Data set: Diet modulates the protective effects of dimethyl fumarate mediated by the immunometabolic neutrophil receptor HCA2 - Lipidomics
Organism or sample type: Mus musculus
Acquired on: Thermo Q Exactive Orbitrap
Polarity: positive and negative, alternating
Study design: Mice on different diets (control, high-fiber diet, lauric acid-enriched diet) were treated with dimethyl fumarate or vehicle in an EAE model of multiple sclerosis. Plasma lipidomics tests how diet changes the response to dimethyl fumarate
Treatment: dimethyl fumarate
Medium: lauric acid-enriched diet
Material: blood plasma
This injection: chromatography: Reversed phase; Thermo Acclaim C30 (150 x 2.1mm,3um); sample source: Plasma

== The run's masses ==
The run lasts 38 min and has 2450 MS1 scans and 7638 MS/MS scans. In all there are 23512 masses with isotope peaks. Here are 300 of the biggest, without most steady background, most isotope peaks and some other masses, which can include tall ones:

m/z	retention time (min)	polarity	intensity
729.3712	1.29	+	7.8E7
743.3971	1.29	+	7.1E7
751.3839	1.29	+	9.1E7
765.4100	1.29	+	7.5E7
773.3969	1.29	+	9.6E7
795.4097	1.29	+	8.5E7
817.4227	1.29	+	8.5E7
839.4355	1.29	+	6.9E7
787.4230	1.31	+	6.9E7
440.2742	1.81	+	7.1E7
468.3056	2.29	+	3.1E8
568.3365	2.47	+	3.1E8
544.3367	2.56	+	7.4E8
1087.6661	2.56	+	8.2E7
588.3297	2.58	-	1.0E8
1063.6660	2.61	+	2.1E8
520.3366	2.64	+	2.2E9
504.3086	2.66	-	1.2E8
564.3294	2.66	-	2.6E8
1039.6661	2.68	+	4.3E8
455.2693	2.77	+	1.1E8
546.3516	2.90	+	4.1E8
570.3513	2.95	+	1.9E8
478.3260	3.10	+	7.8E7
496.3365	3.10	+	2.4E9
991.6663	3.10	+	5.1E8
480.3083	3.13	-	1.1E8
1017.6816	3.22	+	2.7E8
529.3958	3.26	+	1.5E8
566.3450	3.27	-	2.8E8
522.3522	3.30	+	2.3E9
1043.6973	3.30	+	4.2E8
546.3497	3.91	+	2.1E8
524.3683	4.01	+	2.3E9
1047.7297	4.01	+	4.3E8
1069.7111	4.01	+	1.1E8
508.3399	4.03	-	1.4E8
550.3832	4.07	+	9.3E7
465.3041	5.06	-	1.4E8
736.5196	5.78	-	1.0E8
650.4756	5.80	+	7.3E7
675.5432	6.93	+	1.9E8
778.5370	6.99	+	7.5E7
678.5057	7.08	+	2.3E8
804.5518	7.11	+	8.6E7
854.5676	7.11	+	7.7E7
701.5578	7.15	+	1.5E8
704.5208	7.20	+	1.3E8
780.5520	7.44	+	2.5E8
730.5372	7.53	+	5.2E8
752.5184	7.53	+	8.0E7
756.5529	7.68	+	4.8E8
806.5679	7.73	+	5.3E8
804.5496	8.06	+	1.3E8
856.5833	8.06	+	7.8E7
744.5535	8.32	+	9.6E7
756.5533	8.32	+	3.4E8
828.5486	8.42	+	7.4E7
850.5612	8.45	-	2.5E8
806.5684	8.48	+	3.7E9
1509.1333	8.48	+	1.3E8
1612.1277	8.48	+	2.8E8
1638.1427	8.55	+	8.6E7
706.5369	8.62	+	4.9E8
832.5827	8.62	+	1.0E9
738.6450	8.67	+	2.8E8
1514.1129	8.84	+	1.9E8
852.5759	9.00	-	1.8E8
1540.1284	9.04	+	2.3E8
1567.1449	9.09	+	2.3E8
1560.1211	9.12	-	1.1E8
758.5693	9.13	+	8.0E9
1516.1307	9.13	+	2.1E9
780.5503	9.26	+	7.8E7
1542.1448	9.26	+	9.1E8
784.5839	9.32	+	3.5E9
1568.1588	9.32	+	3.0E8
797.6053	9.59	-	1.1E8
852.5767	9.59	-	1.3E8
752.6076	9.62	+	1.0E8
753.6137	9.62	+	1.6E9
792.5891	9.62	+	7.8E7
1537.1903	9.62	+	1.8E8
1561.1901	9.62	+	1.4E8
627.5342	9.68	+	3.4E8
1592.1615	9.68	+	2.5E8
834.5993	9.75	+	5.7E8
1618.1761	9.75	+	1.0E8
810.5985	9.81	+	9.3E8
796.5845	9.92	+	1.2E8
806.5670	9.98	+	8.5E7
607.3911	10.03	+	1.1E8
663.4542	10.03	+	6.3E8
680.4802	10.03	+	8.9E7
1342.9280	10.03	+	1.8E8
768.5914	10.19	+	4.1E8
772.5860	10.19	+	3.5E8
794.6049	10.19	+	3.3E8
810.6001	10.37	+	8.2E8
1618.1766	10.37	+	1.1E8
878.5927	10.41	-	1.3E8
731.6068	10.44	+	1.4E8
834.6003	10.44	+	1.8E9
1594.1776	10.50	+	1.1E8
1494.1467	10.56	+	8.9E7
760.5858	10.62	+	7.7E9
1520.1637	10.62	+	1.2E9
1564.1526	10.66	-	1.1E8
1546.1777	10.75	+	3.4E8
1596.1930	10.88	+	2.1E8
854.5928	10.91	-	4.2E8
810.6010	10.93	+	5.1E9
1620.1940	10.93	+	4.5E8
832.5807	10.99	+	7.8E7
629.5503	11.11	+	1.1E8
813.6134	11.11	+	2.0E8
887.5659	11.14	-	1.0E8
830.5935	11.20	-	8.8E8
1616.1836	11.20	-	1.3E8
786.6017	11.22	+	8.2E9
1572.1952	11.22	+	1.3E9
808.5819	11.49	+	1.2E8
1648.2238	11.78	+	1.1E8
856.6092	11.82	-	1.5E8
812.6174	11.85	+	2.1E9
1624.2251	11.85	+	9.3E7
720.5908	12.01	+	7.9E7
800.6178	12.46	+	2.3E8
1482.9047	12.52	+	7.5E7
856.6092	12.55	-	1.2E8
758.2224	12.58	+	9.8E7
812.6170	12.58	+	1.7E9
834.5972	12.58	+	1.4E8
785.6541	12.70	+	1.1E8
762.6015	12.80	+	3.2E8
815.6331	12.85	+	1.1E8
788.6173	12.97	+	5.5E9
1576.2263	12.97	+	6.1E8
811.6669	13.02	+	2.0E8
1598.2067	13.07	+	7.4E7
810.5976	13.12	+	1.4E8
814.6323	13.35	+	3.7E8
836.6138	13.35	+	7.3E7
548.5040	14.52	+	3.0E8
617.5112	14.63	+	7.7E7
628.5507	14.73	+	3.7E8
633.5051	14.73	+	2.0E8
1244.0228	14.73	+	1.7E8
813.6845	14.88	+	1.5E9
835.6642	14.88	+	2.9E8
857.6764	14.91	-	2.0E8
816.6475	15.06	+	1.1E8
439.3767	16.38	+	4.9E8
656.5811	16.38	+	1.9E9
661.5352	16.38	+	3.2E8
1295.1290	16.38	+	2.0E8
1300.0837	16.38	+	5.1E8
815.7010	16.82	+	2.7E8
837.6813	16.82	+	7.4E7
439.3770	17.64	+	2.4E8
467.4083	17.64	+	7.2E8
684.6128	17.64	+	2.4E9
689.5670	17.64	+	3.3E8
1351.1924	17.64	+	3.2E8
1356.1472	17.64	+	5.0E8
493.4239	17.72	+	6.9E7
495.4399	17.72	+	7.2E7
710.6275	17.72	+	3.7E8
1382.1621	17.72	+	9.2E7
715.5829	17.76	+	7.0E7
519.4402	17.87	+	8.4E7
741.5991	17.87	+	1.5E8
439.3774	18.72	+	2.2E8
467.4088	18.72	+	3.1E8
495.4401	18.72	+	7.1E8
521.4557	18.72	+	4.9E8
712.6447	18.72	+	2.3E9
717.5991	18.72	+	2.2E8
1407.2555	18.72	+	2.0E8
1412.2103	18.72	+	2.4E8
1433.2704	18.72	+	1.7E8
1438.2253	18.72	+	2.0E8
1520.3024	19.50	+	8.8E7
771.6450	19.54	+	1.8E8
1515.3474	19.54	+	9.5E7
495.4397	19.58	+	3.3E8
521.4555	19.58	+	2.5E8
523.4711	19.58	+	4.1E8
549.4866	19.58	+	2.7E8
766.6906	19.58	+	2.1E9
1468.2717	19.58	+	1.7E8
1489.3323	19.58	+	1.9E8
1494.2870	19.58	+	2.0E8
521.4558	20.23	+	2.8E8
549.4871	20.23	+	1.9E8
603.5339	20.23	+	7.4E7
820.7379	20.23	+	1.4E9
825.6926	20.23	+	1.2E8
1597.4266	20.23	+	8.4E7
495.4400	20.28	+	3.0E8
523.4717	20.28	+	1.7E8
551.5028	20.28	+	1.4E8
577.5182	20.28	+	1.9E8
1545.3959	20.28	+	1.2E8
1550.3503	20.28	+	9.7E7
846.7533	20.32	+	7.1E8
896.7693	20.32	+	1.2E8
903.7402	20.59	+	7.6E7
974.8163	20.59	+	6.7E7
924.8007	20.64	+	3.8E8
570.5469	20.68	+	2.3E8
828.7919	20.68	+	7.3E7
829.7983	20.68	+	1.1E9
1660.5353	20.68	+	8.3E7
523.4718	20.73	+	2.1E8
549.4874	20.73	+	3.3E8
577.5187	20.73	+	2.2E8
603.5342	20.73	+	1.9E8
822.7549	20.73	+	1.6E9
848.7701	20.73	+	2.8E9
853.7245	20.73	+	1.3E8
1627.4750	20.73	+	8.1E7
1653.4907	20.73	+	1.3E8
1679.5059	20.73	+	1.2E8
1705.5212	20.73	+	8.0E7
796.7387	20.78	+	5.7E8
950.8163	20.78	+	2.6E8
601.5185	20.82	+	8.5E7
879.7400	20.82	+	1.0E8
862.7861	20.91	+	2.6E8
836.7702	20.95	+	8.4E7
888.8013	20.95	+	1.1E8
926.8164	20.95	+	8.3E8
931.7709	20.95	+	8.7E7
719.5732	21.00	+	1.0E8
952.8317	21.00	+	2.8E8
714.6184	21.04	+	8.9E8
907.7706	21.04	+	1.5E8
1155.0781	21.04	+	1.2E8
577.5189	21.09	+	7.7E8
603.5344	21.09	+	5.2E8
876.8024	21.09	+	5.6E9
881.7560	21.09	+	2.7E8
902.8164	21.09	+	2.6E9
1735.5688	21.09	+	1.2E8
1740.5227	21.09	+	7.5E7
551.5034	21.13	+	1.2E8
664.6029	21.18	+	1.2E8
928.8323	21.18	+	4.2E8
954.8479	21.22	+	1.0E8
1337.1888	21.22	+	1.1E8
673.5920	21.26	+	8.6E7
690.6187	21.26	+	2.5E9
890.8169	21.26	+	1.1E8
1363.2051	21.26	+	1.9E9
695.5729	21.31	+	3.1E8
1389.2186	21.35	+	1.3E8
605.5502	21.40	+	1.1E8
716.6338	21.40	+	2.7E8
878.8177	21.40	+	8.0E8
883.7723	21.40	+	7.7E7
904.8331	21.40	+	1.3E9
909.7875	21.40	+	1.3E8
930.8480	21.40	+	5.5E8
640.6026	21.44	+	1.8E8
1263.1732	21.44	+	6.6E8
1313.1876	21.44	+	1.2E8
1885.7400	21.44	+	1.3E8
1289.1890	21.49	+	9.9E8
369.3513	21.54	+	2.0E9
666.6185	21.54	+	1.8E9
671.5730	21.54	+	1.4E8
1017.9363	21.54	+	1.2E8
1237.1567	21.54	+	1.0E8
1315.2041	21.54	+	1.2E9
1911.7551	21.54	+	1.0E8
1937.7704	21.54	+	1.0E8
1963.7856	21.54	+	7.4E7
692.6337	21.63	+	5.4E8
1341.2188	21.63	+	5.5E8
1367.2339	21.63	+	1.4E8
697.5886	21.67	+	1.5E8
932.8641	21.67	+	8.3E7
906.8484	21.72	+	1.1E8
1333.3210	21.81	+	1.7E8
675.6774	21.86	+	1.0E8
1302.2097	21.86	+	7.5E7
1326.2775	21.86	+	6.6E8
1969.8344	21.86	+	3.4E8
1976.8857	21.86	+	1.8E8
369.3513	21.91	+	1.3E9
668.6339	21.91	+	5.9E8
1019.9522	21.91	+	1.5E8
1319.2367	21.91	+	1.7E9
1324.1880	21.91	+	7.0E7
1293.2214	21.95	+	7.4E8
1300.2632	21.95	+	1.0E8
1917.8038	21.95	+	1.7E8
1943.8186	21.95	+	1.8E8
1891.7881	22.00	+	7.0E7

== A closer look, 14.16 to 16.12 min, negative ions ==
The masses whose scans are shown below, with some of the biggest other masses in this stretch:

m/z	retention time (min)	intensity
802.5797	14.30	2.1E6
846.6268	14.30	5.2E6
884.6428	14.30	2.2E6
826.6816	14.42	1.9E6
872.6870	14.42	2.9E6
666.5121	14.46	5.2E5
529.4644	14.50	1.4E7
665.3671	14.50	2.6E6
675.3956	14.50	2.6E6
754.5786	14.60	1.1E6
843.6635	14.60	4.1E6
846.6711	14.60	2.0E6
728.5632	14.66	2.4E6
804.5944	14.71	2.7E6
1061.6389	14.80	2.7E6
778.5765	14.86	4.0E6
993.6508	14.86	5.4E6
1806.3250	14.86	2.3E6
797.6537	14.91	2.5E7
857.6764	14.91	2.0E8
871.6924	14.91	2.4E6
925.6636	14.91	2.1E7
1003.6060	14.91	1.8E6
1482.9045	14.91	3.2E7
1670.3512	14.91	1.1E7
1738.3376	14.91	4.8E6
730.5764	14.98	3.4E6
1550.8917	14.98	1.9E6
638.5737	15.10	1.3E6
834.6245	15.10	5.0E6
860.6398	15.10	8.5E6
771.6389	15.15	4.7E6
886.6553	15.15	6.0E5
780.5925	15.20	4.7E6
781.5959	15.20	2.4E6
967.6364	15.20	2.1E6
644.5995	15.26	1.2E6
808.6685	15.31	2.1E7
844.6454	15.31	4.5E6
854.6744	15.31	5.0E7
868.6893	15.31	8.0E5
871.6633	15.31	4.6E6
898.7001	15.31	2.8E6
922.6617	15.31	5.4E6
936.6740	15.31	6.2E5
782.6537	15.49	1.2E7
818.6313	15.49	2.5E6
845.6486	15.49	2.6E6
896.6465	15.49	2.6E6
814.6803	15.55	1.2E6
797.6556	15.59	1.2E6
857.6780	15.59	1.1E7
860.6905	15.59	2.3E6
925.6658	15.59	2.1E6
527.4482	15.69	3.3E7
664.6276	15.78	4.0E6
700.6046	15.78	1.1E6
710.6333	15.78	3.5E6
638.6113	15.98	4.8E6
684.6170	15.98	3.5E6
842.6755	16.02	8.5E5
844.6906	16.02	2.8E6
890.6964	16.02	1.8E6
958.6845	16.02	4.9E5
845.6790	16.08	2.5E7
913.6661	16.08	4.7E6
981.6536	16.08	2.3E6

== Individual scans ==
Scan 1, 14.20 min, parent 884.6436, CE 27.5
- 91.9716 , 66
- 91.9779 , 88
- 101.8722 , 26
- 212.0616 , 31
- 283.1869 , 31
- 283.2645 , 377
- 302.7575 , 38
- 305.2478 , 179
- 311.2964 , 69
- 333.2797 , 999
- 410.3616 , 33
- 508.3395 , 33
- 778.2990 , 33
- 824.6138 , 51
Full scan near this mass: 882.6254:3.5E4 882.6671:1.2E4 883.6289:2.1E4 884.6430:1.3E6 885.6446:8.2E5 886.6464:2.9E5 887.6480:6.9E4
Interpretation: Lipid: PC 18:0_22:3 (C48H90NO8P, [M+HCOO]-). Double-bond positions are not determined.
Peaks: 283.2645 C18H35O2- | 305.2478 C20H33O2- | 311.2964 C20H39O2- | 333.2797 C22H37O2- | 824.6138 C47H87NO8P-

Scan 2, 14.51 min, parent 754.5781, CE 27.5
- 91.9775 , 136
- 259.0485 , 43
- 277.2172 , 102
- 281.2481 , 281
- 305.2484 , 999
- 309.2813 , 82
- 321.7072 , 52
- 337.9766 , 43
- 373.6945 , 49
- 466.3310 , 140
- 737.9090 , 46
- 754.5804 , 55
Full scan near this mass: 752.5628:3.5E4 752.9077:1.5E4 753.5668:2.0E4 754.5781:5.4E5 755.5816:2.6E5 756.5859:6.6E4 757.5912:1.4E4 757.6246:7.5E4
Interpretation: Ion C43H81NO7P-, likely [M-H]- of C43H82NO7P; structure open. Confidence 0.92. Likely class: Glycerophospholipids.
Peaks: 277.2172 C18H29O2- | 281.2481 C18H33O2- | 305.2484 C20H33O2- | 309.2813 C20H37O2- | 466.3310 C23H49NO6P- | 754.5804 C43H81NO7P- precursor

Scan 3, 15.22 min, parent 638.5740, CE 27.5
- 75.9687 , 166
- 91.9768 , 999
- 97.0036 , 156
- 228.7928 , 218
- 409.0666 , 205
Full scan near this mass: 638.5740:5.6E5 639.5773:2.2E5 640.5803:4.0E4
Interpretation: Reads as inorganic or metal-containing ion. Confidence 0.65.

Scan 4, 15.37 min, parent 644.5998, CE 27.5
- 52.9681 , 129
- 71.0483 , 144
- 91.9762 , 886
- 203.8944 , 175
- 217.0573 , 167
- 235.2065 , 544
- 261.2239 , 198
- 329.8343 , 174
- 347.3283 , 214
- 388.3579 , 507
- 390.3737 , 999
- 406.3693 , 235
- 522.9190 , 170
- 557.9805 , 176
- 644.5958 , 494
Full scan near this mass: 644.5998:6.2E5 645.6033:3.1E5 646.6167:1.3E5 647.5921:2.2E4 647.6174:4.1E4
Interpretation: Lipid Cer 42:3;O2 (C42H79NO3, [M-H]-); chains and positions are not fixed. Confidence 1.00.
Peaks: 235.2065 C16H27O- | 261.2239 C18H29O- | 388.3579 C26H46NO- | 390.3737 C26H48NO- | 406.3693 C26H48NO2- | 644.5958 C42H78NO3- precursor

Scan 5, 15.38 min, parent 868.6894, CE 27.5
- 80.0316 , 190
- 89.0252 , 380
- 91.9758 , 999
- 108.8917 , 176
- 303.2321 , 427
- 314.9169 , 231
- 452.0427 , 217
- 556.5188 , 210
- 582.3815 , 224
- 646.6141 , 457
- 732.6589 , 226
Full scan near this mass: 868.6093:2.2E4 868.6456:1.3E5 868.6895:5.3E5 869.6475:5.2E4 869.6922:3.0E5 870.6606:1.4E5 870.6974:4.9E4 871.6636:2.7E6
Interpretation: Probably HexCer 44:2;O4, C50H95NO10, as [M-H]-. Confidence 0.72.
Peaks: 89.0252 C3H5O3- | 303.2321 C20H31O2- | 646.6141 C42H80NO3- | 732.6589 C46H86NO5-

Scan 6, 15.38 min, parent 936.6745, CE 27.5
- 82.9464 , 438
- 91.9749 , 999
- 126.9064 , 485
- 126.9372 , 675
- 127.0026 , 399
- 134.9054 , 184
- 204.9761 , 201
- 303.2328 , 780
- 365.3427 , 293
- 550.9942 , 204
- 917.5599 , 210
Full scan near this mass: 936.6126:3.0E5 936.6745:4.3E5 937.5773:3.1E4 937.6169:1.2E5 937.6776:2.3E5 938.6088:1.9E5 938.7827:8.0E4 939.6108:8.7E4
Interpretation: Comes out with scan 5, and the two masses fit one molecule, C50H95NO10, as [M-H]- there and [M-H+HCOONa]- here. Tentatively the lipid HexCer 44:2;O4 (C50H95NO10, [M-H+HCOONa]-). Another ion of the same compound would help confirm this. Confidence 0.56.
Peaks: 127.0026 C3H4NaO4-

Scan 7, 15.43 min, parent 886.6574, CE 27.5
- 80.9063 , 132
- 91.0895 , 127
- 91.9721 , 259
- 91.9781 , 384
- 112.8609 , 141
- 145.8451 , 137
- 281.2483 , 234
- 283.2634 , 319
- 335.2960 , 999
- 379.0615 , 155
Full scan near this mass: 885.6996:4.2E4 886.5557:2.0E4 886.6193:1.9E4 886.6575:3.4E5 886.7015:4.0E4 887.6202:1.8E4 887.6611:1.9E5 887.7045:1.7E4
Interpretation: Tentatively the lipid PC 40:2 (C48H92NO8P, [M+HCOO]-). Confidence 0.60.
Peaks: 281.2483 C18H33O2- | 283.2634 C18H35O2- | 335.2960 C22H39O2-

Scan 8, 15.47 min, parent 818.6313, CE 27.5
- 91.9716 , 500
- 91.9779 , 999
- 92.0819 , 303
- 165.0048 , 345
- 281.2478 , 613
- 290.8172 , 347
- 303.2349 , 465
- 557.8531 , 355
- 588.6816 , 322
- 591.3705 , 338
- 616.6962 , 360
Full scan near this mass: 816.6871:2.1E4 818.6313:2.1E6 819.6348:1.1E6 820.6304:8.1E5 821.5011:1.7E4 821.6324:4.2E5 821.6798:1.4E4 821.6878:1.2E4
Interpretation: Ion formula C46H89ClNO8-; adduct and structure open. Another ion of the same compound would help confirm this. Much of the strong signal is not assigned to this ion.

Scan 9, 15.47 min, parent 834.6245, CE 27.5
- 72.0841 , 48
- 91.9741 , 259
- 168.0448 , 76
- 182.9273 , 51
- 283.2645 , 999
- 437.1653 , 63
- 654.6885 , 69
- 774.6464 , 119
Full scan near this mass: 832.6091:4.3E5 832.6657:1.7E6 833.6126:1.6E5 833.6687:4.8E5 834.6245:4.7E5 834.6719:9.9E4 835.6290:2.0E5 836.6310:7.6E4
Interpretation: Probably PC 36:0, C44H88NO8P, as [M+HCOO]-. Confidence 0.73.
Peaks: 283.2645 C18H35O2-

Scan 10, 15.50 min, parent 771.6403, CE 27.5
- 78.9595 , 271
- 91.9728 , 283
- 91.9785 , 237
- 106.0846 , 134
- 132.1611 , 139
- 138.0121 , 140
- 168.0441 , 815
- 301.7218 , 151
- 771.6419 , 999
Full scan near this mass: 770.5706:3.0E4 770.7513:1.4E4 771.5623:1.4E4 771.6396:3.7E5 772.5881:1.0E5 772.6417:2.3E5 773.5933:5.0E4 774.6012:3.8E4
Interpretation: Ion C44H88N2O6P-, likely [M-H]- of C44H89N2O6P; structure open. Confidence 0.79.
Peaks: 78.9595 O3P- | 168.0441 C4H11NO4P- | 771.6419 C44H88N2O6P- precursor

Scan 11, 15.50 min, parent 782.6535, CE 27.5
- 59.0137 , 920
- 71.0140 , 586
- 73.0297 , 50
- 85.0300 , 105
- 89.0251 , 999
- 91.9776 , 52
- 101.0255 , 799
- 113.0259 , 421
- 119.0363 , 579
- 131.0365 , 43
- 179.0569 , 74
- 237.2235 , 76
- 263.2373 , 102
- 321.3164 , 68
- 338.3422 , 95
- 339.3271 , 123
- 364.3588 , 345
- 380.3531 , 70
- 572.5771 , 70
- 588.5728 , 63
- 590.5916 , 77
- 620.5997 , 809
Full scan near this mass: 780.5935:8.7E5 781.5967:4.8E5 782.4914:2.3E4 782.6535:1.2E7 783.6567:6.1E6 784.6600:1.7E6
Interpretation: Comes out with scan 8, and together they fit one molecule, C46H89NO8, as [M+Cl]- there and [M-H]- here. Lipid HexCer 40:1;O2 (C46H89NO8, [M-H]-); chains and positions are not fixed. Confidence 0.96.
Peaks: 59.0137 C2H3O2- | 71.0140 C3H3O2- | 73.0297 C3H5O2- | 85.0300 C4H5O2- | 89.0251 C3H5O3- | 101.0255 C4H5O3- | 113.0259 C5H5O3- | 119.0363 C4H7O4- | 131.0365 C5H7O4- | 179.0569 C6H11O6- | 237.2235 C16H29O- | 263.2373 C18H31O- | 321.3164 C22H41O- | 338.3422 C22H44NO- | 339.3271 C22H43O2- | 364.3588 C24H46NO- | 380.3531 C24H46NO2- | 572.5771 C39H74NO- | 588.5728 C39H74NO2- | 590.5916 C39H76NO2- | 620.5997 C40H78NO3-

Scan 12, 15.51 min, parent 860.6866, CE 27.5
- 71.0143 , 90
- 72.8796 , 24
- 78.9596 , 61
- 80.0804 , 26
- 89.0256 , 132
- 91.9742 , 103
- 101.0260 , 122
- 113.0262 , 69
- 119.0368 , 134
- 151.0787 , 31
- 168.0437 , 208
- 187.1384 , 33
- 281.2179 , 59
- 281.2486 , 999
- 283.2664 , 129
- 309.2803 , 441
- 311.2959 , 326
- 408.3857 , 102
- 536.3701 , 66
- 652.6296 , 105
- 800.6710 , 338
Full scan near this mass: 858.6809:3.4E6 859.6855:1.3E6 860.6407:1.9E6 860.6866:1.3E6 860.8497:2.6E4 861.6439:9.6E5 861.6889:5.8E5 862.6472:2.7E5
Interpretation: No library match. No confident formula. Losses from the precursor: C2H4O2 to 800.6710. Small ions: 71.0143 C3H3O2-. The spectrum may be mixed.

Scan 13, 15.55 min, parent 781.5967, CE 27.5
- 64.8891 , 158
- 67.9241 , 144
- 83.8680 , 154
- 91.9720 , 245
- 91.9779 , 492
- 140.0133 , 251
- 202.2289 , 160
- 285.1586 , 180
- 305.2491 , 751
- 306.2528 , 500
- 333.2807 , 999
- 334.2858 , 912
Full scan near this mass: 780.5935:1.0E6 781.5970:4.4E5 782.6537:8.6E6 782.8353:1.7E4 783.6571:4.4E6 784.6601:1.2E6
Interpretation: Ion formula C45H83NO7P-; adduct and structure open. What was isolated is the M+1 isotope of that ion.

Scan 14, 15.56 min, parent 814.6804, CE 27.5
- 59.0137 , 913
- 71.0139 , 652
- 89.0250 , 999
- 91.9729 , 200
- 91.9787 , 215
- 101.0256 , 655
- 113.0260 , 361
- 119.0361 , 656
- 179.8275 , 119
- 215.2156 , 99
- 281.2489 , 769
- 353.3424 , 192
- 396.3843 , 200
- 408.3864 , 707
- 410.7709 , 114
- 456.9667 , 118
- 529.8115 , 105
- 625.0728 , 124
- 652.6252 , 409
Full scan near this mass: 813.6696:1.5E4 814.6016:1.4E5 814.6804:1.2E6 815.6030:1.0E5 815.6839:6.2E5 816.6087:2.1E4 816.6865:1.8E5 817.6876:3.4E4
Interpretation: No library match. No confident formula. Small ions: 113.0260 C5H5O3-, 89.0250 C3H5O3-, 71.0139 C3H3O2-, 59.0137 C2H3O2-. Often a marker: 113.0260 (hexuronic acid or hexose fragment), 89.0250 (lactate); isomers are possible.

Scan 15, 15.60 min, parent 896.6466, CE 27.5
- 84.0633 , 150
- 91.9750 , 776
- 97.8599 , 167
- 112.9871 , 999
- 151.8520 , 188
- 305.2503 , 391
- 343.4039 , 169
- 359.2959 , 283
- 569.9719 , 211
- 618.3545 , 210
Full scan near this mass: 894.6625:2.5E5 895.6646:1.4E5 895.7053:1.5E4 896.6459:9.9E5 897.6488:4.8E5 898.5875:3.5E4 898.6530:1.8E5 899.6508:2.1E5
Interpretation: Comes out with scan 11, and together they fit one molecule, C46H89NO8, as [M-H]- there and [M+CF3COO]- here. Probably HexCer 40:1;O2, C46H89NO8, as [M+CF3COO]-. Another ion of the same compound would help confirm this. Confidence 0.81.
Peaks: 618.3545 C28H51F3NO10-

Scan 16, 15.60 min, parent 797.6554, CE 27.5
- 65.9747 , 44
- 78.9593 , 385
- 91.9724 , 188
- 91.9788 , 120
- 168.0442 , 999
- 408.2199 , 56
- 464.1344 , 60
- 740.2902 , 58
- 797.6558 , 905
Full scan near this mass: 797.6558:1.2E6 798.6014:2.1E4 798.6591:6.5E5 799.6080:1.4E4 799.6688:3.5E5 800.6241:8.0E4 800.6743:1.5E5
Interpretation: Probably SM 41:2;O2, C46H91N2O6P, as [M-H]-. Confidence 0.84.
Peaks: 78.9593 O3P- | 168.0442 C4H11NO4P- | 797.6558 C46H90N2O6P- precursor

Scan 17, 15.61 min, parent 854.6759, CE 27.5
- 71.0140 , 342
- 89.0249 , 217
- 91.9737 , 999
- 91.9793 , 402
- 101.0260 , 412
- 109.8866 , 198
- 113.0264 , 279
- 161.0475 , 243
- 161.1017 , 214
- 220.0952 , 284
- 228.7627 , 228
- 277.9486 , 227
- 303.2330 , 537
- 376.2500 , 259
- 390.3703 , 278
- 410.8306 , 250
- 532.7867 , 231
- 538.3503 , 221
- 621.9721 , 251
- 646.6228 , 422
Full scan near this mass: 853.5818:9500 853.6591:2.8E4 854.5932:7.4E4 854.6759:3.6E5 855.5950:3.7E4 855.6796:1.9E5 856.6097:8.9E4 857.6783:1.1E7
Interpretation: Ion formula probably C49H92NO10-.

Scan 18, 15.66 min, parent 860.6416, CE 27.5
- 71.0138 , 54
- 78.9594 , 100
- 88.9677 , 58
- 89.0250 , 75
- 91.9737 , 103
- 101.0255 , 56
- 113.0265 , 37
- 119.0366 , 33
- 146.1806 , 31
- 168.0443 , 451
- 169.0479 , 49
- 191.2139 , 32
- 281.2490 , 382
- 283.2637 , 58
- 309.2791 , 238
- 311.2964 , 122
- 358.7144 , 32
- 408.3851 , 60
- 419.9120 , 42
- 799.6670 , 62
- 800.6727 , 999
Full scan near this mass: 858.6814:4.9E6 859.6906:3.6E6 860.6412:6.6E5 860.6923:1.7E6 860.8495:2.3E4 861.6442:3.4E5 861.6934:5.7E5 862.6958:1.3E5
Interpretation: Ion formula C47H91NO10P-; adduct and structure open. Confidence 0.96. Likely class: Glycerophospholipids. The spectrum may be mixed.
Peaks: 71.0138 C3H3O2- | 78.9594 O3P- | 89.0250 C3H5O3- | 101.0255 C4H5O3- | 168.0443 C4H11NO4P- | 281.2490 C18H33O2- | 283.2637 C18H35O2- | 309.2791 C20H37O2- | 311.2964 C20H39O2- | 408.3851 C26H50NO2-

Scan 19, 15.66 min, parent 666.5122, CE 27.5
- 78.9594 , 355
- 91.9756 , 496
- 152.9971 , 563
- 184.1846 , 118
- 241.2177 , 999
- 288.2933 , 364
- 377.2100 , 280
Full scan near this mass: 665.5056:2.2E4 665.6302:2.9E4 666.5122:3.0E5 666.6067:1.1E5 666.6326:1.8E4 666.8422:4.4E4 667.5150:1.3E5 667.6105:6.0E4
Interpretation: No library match. Ranked ion formulas (unconfirmed): C35H73NO8P-, score 0.23.

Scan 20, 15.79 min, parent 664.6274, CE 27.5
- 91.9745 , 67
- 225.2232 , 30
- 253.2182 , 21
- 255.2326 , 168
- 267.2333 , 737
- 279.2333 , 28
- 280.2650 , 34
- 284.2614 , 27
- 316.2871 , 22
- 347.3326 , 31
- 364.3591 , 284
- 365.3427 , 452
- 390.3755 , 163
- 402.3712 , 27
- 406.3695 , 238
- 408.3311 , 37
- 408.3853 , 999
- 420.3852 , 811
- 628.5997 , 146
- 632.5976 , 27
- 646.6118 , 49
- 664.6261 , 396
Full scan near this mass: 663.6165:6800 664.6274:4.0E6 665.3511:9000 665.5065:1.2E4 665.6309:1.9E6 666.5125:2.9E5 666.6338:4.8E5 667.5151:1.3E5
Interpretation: Tentatively the lipid Cer 42:1;O3 (C42H83NO4, [M-H]-). Confidence 0.59.
Peaks: 255.2326 C16H31O2- | 267.2333 C17H31O2- | 364.3591 C24H46NO- | 365.3427 C24H45O2- | 390.3755 C26H48NO- | 406.3695 C26H48NO2- | 408.3853 C26H50NO2- | 420.3852 C27H50NO2- | 646.6118 C42H80NO3- | 664.6261 C42H82NO4- precursor

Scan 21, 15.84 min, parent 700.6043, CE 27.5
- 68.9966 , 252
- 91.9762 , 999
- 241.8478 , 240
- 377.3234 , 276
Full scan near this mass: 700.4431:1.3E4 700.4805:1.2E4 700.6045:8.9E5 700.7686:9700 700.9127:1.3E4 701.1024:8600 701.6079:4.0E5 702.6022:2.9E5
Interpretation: Appears at about the same time as scan 20, and together they fit one molecule, C42H83NO4, as [M-H]- there and [M+Cl]- here. That would make the ion C42H83ClNO4-.

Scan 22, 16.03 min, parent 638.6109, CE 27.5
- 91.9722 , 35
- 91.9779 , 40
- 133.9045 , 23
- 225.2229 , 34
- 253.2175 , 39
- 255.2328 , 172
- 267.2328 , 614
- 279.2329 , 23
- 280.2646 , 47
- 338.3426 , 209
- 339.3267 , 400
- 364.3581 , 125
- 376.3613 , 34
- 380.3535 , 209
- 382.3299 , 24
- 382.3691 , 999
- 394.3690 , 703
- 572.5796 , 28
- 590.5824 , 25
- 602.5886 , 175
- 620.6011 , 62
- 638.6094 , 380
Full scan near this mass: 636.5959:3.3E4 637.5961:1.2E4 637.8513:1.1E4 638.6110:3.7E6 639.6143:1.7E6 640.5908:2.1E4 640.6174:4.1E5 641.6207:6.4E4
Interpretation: Ion formula probably C40H80NO4-. Confidence 0.89. Likely class: Sphingolipids. Another ion of the same compound would help confirm this.
Peaks: 255.2328 C16H31O2- | 267.2328 C17H31O2- | 280.2646 C18H34NO- | 338.3426 C22H44NO- | 339.3267 C22H43O2- | 364.3581 C24H46NO- | 380.3535 C24H46NO2- | 382.3691 C24H48NO2- | 394.3690 C25H48NO2- | 602.5886 C40H76NO2- | 620.6011 C40H78NO3- | 638.6094 C40H80NO4- precursor

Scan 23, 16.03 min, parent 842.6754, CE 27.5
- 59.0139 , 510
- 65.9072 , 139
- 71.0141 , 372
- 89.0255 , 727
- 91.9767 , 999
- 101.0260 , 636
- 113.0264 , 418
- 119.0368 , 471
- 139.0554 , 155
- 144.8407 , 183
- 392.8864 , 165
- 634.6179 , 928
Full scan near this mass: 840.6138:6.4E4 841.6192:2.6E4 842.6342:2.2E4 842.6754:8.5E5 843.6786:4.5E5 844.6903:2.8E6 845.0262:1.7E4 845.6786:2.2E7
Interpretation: Ion formula probably C48H92NO10-. Confidence 0.81.
Peaks: 59.0139 C2H3O2- | 71.0141 C3H3O2- | 89.0255 C3H5O3- | 101.0260 C4H5O3- | 139.0554 C11H7- | 634.6179 C41H80NO3-

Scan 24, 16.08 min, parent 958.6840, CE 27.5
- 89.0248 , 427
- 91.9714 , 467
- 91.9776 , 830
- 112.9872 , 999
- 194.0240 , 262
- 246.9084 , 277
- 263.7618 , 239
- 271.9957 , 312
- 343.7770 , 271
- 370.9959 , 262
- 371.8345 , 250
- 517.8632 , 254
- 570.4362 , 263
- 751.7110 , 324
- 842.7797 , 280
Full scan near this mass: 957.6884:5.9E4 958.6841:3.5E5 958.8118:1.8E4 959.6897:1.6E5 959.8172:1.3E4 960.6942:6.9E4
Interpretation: Ion formula probably C50H97NNaO14-. Another ion of the same compound would help confirm this. Much of the strong signal is not assigned to this ion.

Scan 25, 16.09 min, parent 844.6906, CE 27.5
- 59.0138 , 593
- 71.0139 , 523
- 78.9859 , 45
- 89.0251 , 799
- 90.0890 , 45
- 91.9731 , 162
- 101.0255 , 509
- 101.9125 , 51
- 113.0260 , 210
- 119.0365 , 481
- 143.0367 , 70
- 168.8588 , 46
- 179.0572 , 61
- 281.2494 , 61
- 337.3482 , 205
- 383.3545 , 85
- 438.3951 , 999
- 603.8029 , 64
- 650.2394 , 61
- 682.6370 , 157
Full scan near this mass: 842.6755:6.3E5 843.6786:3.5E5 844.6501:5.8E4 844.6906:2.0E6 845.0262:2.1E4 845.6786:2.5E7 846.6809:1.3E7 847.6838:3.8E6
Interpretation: Ion C48H94NO10-, likely [M-H]- of C48H95NO10; structure open. Confidence 0.82.
Peaks: 59.0138 C2H3O2- | 71.0139 C3H3O2- | 89.0251 C3H5O3- | 101.0255 C4H5O3- | 113.0260 C5H5O3- | 119.0365 C4H7O4- | 143.0367 C6H7O4- | 179.0572 C6H11O6- | 281.2494 C18H33O2- | 337.3482 C23H45O- | 383.3545 C24H47O3- | 438.3951 C27H52NO3- | 682.6370 C42H84NO5-

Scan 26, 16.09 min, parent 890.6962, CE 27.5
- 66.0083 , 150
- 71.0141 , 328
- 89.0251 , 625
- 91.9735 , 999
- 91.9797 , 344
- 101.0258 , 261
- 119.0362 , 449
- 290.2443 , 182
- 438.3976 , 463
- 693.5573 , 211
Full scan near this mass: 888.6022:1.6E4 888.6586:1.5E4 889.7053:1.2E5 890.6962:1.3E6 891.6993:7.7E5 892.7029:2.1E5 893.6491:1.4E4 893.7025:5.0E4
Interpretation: Comes out with scan 25, and together they fit one molecule, C48H95NO10, as [M-H]- there and [M+HCOO]- here. That would make the ion C49H96NO12-.
Peaks: 71.0141 C3H3O2- | 89.0251 C3H5O3- | 101.0258 C4H5O3- | 119.0362 C4H7O4- | 438.3976 C27H52NO3- | 693.5573 C38H77O10-

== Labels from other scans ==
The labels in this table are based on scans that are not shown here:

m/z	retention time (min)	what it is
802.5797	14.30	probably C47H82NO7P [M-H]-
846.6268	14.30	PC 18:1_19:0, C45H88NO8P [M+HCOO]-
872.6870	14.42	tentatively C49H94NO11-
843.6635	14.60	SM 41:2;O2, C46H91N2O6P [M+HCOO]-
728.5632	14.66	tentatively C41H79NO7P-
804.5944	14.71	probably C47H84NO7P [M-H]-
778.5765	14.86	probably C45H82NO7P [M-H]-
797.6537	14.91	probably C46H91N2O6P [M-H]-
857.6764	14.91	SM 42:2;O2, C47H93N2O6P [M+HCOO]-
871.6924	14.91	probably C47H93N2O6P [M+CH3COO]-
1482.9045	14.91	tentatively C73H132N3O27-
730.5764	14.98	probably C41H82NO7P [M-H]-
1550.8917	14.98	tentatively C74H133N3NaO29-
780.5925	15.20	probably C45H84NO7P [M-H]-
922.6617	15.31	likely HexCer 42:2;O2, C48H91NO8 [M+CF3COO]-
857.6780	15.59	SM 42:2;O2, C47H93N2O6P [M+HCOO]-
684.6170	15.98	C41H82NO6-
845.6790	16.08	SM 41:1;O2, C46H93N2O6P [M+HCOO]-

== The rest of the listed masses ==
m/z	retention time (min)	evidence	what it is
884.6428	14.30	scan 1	PC 18:0_22:3, C48H90NO8P [M+HCOO]-
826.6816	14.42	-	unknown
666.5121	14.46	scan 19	unknown
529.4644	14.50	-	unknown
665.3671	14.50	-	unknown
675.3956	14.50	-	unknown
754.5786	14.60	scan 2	probably C43H82NO7P [M-H]-
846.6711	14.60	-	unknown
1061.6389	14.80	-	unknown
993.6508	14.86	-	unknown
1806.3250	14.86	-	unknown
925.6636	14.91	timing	probably [M+HCOO+HCOONa]- of the molecule that gives 857.6764 (SM 42:2;O2)
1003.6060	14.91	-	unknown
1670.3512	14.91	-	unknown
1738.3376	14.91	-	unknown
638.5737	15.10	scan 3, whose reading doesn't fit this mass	unknown
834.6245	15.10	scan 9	likely PC 36:0, C44H88NO8P [M+HCOO]-
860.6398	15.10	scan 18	C47H91NO10P- (the spectrum may be mixed)
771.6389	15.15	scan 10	probably C44H89N2O6P [M-H]-
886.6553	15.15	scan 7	tentatively PC 40:2, C48H92NO8P [M+HCOO]-
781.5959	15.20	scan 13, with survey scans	probably an isotope peak of 780.5925
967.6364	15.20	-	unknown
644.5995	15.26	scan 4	Cer 42:3;O2, C42H79NO3 [M-H]-
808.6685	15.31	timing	probably [M-H]- of the molecule that gives 922.6617 (likely HexCer 42:2;O2)
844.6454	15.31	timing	probably [M+Cl]- of the molecule that gives 922.6617 (likely HexCer 42:2;O2)
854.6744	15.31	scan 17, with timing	probably [M+HCOO]- of the molecule that gives 922.6617 (likely HexCer 42:2;O2)
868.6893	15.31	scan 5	likely HexCer 44:2;O4, C50H95NO10 [M-H]-
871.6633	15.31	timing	probably [M+NO3]- of the molecule that gives 922.6617 (likely HexCer 42:2;O2)
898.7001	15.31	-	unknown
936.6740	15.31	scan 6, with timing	probably [M-H+HCOONa]- of the molecule that gives 868.6893 (likely HexCer 44:2;O4)
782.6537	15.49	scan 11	HexCer 40:1;O2, C46H89NO8 [M-H]-
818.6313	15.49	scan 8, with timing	probably [M+Cl]- of the molecule that gives 782.6537 (HexCer 40:1;O2)
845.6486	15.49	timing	probably [M+NO3]- of the molecule that gives 782.6537 (HexCer 40:1;O2)
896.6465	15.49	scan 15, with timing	probably [M+CF3COO]- of the molecule that gives 782.6537 (HexCer 40:1;O2)
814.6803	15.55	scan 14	unknown
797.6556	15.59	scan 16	likely SM 41:2;O2, C46H91N2O6P [M-H]-
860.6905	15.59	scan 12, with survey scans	probably an isotope peak of 859.6898
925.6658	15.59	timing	probably [M+HCOO+HCOONa]- of the molecule that gives 857.6780 (SM 42:2;O2)
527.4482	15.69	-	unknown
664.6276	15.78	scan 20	tentatively Cer 42:1;O3, C42H83NO4 [M-H]-
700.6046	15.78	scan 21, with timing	probably [M+Cl]- of the molecule that gives 664.6276 (tentatively Cer 42:1;O3)
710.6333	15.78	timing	probably [M+HCOO]- of the molecule that gives 664.6276 (tentatively Cer 42:1;O3)
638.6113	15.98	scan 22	tentatively C40H80NO4-
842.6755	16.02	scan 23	tentatively C48H92NO10-
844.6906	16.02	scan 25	probably C48H95NO10 [M-H]-
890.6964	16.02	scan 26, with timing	probably [M+HCOO]- of the molecule that gives 844.6906 (C48H95NO10)
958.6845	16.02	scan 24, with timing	tentatively C50H97NNaO14- (the spectrum may be mixed), though it may just be [M+CF3COO]- of the molecule that gives 844.6906 (C48H95NO10)
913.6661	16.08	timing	probably [M+HCOO+HCOONa]- of the molecule that gives 845.6790 (SM 41:1;O2)
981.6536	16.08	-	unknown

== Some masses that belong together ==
- At 14.91 min, 2 masses probably come from one molecule, SM 42:2;O2 (C47H93N2O6P): 857.6764 [M+HCOO]- and 925.6636 [M+HCOO+HCOONa]-.
- At 15.31 min, 2 masses probably come from one molecule, likely HexCer 44:2;O4 (C50H95NO10): 868.6893 [M-H]- and 936.6740 [M-H+HCOONa]-.
- At 15.31 min, 5 masses probably come from one molecule, likely HexCer 42:2;O2 (C48H91NO8): 922.6617 [M+CF3COO]-, 808.6685 [M-H]-, 854.6744 [M+HCOO]-, 844.6454 [M+Cl]- and 871.6633 [M+NO3]-.
- At 15.49 min, 4 masses probably come from one molecule, HexCer 40:1;O2 (C46H89NO8): 782.6537 [M-H]-, 818.6313 [M+Cl]-, 845.6486 [M+NO3]- and 896.6465 [M+CF3COO]-.
- At 15.59 min, 2 masses probably come from one molecule, SM 42:2;O2 (C47H93N2O6P): 857.6780 [M+HCOO]- and 925.6658 [M+HCOO+HCOONa]-.
- At 15.78 min, 3 masses probably come from one molecule, tentatively Cer 42:1;O3 (C42H83NO4): 664.6276 [M-H]-, 710.6333 [M+HCOO]- and 700.6046 [M+Cl]-.
- At 16.02 min, 2 masses probably come from one molecule, C48H95NO10: 844.6906 [M-H]- and 890.6964 [M+HCOO]-.
- At 16.08 min, 2 masses probably come from one molecule, SM 41:1;O2 (C46H93N2O6P): 845.6790 [M+HCOO]- and 913.6661 [M+HCOO+HCOONa]-.